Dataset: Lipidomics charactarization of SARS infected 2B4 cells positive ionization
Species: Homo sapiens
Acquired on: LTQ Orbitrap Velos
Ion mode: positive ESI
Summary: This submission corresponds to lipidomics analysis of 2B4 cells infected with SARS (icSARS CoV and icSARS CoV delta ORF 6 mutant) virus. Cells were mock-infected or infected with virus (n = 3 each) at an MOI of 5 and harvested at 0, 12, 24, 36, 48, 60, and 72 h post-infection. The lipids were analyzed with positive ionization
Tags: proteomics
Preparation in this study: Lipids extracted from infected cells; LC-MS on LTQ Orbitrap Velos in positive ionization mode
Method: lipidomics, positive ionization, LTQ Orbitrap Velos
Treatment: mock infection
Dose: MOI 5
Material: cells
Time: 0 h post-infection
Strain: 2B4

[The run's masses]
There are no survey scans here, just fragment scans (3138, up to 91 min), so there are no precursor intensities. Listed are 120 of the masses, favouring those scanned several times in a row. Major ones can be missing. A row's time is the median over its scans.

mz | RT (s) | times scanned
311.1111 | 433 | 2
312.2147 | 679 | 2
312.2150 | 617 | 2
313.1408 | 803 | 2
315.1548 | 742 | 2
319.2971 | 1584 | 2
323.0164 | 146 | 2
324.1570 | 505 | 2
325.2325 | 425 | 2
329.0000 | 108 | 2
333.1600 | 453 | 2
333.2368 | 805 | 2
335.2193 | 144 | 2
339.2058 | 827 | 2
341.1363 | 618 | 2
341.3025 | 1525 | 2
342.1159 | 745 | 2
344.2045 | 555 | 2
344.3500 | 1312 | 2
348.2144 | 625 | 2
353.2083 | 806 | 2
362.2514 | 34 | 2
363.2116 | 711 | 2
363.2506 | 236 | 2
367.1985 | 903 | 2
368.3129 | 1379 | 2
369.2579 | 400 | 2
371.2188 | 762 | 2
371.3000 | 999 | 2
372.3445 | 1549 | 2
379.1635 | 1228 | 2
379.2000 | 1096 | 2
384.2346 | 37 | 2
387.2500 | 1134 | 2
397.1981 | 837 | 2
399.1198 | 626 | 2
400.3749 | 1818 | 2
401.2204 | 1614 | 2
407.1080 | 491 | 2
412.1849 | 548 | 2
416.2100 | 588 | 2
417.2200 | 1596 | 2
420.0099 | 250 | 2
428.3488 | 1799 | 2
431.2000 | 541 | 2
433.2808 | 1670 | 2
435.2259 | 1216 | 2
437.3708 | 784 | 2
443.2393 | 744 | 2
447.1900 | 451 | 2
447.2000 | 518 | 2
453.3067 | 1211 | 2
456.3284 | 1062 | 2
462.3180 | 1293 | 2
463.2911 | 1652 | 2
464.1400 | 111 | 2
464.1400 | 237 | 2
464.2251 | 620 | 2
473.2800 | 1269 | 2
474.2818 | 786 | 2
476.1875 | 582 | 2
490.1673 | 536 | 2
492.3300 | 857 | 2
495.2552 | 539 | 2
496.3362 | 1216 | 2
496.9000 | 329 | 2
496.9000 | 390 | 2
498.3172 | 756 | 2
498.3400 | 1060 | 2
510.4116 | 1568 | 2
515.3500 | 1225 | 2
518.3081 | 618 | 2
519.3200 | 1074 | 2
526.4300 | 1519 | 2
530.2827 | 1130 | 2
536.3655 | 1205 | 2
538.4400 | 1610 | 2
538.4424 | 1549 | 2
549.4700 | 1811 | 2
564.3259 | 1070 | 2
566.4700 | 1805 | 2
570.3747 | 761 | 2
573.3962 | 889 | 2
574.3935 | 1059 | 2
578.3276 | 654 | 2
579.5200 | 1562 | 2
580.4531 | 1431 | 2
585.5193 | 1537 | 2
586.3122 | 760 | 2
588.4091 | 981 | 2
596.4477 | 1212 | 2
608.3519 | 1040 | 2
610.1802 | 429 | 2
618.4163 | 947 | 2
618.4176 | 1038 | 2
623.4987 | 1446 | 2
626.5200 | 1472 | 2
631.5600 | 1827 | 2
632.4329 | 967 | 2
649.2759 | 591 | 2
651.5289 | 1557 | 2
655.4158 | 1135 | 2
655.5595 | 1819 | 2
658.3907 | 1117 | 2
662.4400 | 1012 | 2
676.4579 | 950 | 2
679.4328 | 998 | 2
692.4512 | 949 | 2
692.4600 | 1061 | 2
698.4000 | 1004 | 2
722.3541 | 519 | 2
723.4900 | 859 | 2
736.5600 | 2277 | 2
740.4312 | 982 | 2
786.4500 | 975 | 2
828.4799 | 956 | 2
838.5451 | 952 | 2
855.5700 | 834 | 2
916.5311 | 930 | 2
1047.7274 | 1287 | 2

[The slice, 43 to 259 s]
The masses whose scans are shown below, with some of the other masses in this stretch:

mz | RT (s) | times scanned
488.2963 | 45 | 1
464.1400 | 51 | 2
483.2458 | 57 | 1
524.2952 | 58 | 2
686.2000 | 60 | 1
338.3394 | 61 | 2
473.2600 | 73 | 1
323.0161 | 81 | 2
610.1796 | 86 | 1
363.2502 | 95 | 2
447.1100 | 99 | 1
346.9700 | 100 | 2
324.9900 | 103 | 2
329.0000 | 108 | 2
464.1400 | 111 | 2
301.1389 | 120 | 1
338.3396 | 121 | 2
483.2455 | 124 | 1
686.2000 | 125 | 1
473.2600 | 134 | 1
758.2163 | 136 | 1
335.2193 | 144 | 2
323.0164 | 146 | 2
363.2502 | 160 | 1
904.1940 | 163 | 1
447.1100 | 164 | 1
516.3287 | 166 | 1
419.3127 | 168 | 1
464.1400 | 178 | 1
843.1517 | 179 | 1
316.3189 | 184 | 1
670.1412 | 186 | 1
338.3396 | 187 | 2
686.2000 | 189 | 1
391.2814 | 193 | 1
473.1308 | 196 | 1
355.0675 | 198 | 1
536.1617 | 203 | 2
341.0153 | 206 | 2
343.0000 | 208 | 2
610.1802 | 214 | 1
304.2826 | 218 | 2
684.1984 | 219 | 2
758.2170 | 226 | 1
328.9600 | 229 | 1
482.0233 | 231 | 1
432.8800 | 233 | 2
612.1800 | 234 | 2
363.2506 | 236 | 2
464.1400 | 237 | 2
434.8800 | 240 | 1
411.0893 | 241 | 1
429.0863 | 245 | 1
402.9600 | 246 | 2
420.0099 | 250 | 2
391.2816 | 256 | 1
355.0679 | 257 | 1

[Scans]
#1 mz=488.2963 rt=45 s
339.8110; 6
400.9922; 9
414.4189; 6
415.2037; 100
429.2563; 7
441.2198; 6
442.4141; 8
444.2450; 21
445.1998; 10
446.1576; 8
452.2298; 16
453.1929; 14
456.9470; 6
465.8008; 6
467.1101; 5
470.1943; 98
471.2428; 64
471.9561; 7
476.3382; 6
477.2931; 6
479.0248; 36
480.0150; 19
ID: Ion formula probably C28H42NO6+. This scan alone may not settle the call. Much of the strong signal is not assigned to this ion.

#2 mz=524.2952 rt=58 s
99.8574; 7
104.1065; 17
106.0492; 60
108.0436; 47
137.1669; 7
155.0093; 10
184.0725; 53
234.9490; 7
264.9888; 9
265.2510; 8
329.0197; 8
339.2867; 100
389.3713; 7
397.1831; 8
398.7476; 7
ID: [M+H]+ of LPS 18:1, C24H46NO9P.

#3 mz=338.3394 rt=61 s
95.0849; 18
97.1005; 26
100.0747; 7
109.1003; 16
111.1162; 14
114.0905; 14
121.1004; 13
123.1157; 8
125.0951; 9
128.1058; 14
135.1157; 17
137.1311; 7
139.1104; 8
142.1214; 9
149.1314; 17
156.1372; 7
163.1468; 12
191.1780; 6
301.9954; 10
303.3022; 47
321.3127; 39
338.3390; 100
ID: C22H44NO+; most likely C22H43NO as [M+H]+. No structure assigned.

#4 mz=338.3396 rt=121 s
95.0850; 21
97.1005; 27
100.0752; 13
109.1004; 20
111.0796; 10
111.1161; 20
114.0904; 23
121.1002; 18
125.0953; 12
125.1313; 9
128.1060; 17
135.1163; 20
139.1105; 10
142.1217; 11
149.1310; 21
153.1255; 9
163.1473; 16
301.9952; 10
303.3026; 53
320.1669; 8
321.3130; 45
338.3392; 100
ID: C22H44NO+; most likely C22H43NO as [M+H]+. No structure assigned. Class: Fatty Acyls.

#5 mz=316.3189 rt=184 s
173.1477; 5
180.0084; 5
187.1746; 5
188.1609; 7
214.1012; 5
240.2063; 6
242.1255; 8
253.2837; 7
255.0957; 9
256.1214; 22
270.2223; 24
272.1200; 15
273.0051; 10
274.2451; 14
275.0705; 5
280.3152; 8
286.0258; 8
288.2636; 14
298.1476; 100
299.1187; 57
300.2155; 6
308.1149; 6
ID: Ion formula probably C19H42NO2+. Much of the strong signal is not assigned to this ion.

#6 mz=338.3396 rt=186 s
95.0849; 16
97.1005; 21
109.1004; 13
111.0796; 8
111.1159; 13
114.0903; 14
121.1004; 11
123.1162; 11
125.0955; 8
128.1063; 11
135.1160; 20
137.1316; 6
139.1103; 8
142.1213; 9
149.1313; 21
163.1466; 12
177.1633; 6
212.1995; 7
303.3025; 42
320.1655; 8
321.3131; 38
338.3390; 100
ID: C22H44NO+; most likely C22H43NO as [M+H]+. No structure assigned. Class: Fatty Acyls.

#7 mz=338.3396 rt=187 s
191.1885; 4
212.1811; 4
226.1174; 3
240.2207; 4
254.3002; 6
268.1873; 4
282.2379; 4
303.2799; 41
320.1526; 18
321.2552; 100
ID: The ion is C22H44NO+. This scan alone may not settle the call. Much of the strong signal is not assigned to this ion.

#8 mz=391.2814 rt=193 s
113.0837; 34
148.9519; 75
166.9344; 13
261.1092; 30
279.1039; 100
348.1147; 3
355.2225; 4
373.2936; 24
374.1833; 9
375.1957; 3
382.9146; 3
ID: Ion formula probably C24H39O4+. This scan alone may not settle the call. Much of the strong signal is not assigned to this ion.

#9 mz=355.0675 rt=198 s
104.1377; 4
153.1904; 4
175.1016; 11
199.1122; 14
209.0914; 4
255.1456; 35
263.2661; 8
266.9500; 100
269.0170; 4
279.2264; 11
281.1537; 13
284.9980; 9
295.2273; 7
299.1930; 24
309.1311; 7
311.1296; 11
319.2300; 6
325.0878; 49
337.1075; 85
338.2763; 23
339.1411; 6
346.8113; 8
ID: Reads as siloxane background ion. This scan alone may not settle the call.

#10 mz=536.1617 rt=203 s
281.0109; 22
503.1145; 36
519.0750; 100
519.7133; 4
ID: Reads as siloxane background ion. This scan alone may not settle the call.

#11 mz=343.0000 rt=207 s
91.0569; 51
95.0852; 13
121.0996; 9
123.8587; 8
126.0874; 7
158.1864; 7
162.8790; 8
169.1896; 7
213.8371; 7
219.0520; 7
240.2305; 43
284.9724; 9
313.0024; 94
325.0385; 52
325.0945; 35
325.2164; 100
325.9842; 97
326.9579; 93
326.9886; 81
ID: Fragments with one fitting formula: 121.0996 C9H13+, 95.0852 C7H11+.

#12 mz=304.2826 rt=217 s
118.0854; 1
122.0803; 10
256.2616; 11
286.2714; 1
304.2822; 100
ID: [M+H]+ of C17H37NO3; a weak lead is N,N-bis(2-hydroxyethyl)tridecan-1-amine oxide, CCCCCCCCCCCCC[N+]([O-])(CCO)CCO or something close to it.
Chance of each structure for C17H37NO3 [M+H]+: N,N-bis(2-hydroxyethyl)tridecan-1-amine oxide, CCCCCCCCCCCCC[N+]([O-])(CCO)CCO: 39%; not listed: 61%

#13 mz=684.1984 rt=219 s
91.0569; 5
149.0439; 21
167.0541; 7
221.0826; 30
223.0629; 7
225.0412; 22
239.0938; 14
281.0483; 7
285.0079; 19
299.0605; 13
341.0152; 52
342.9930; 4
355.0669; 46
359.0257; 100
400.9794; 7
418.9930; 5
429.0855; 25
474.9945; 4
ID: Reads as siloxane background ion.

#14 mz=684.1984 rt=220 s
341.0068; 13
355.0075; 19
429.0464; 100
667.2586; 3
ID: Reads as siloxane background ion. This scan alone may not settle the call.

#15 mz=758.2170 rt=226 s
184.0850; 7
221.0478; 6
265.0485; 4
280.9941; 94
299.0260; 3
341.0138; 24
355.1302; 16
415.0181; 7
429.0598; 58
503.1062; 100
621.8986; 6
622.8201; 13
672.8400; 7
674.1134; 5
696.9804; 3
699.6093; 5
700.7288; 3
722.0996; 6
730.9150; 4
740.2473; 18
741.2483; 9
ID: Reads as siloxane background ion. This scan alone may not settle the call.

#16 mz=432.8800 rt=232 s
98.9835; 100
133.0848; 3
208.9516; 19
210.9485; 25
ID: Reads as inorganic or metal-containing ion.

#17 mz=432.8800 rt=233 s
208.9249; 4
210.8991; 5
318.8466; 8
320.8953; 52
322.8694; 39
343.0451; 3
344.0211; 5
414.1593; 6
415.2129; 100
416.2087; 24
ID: Reads as inorganic or metal-containing ion. This scan alone may not settle the call.

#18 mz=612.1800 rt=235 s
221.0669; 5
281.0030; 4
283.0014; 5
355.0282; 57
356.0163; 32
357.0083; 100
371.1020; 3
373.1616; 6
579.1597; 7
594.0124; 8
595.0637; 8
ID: Reads as siloxane background ion. This scan alone may not settle the call.

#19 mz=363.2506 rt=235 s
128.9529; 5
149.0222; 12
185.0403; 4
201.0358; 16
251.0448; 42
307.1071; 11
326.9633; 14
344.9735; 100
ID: Ion formula probably C22H35O4+. Much of the strong signal is not assigned to this ion.

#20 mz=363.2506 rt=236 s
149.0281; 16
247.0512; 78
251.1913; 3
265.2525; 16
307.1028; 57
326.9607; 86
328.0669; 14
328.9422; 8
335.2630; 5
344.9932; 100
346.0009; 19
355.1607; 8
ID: Ion formula probably C22H35O4+. This scan alone may not settle the call. Much of the strong signal is not assigned to this ion.

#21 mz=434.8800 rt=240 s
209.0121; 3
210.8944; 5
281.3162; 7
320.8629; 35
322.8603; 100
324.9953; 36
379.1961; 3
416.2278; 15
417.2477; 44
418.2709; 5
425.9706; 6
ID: Ion formula probably C12H5BrN4NaO4S2+.

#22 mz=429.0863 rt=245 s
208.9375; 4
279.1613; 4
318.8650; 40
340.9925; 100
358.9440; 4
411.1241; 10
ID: Reads as siloxane background ion. This scan alone may not settle the call.

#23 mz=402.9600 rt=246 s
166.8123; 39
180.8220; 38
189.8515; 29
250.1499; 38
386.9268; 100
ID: Reads as inorganic or metal-containing ion.

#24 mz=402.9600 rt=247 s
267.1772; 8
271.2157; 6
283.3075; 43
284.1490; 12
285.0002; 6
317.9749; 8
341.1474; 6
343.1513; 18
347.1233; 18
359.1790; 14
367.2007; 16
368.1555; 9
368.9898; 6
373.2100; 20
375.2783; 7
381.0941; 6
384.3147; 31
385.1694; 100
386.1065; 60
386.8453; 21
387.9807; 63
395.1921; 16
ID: Reads as inorganic or metal-containing ion. This scan alone may not settle the call.

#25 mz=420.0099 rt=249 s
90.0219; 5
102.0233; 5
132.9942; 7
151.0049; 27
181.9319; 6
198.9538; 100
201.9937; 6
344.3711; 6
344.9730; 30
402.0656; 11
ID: Formula candidates: C17H11FN3O5S2+, score 0.85. Top candidate: [M+H]+ of C17H10FN3O5S2.

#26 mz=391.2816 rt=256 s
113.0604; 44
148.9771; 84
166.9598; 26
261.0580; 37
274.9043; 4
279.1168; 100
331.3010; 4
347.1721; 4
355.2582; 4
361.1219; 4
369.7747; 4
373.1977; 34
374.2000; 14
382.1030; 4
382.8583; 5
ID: Ion formula probably C24H39O4+. This scan alone may not settle the call. Much of the strong signal is not assigned to this ion.

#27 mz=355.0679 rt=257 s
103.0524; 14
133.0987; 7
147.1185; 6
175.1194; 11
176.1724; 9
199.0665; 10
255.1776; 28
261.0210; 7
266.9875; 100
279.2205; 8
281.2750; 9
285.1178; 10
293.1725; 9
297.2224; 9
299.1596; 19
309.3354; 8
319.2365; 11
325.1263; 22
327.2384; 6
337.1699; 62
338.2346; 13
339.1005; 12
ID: Reads as siloxane background ion. This scan alone may not settle the call.

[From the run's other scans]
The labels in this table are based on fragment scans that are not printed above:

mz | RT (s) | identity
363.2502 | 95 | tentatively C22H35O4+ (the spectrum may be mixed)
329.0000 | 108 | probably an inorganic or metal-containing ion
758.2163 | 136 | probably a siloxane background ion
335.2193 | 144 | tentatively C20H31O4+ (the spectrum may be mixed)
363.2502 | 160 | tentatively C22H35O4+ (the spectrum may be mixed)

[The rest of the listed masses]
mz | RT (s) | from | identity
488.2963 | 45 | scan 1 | tentatively C28H42NO6+ (the spectrum may be mixed)
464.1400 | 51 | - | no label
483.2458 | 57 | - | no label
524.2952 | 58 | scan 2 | LPS 18:1, C24H46NO9P [M+H]+
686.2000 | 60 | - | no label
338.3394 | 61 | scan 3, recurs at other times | probably C22H43NO [M+H]+ (perhaps background, or a peak's tail)
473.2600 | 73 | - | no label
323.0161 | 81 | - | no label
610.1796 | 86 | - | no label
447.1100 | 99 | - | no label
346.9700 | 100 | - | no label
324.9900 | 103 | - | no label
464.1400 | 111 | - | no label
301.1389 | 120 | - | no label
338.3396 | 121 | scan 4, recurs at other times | probably C22H43NO [M+H]+ (perhaps background, or a peak's tail)
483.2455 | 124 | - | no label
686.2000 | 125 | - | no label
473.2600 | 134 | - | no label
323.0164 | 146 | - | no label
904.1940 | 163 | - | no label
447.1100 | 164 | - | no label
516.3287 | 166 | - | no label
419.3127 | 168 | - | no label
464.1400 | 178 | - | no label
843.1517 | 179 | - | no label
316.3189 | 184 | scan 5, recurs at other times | tentatively C19H42NO2+ (the spectrum may be mixed) (perhaps background, or a peak's tail)
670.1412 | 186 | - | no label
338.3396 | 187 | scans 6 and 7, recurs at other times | probably C22H43NO [M+H]+ (perhaps background, or a peak's tail)
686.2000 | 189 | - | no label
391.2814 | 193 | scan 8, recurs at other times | tentatively C24H39O4+ (the spectrum may be mixed) (perhaps background, or a peak's tail)
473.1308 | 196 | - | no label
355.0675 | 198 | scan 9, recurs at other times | probably a siloxane background ion (perhaps background, or a peak's tail)
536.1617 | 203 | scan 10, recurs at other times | probably a siloxane background ion (perhaps background, or a peak's tail)
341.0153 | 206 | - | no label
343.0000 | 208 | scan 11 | no label
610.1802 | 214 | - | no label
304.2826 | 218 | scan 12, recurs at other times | tentatively N,N-bis(2-hydroxyethyl)tridecan-1-amine oxide or an isomer, C17H37NO3 [M+H]+, usually a lab contaminant (perhaps background, or a peak's tail)
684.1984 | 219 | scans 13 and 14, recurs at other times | probably a siloxane background ion (perhaps background, or a peak's tail)
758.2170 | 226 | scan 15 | probably a siloxane background ion
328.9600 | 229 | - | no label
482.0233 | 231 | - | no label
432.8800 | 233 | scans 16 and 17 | probably an inorganic or metal-containing ion
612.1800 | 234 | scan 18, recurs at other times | probably a siloxane background ion (perhaps background, or a peak's tail)
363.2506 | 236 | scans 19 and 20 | tentatively C22H35O4+ (the spectrum may be mixed)
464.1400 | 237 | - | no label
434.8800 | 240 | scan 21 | tentatively C12H5BrN4NaO4S2+
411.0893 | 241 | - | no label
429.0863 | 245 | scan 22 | probably a siloxane background ion
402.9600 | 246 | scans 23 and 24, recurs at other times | probably an inorganic or metal-containing ion (perhaps background, or a peak's tail)
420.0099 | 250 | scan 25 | no label
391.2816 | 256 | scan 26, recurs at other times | tentatively C24H39O4+ (the spectrum may be mixed) (perhaps background, or a peak's tail)
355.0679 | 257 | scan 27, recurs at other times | probably a siloxane background ion (perhaps background, or a peak's tail)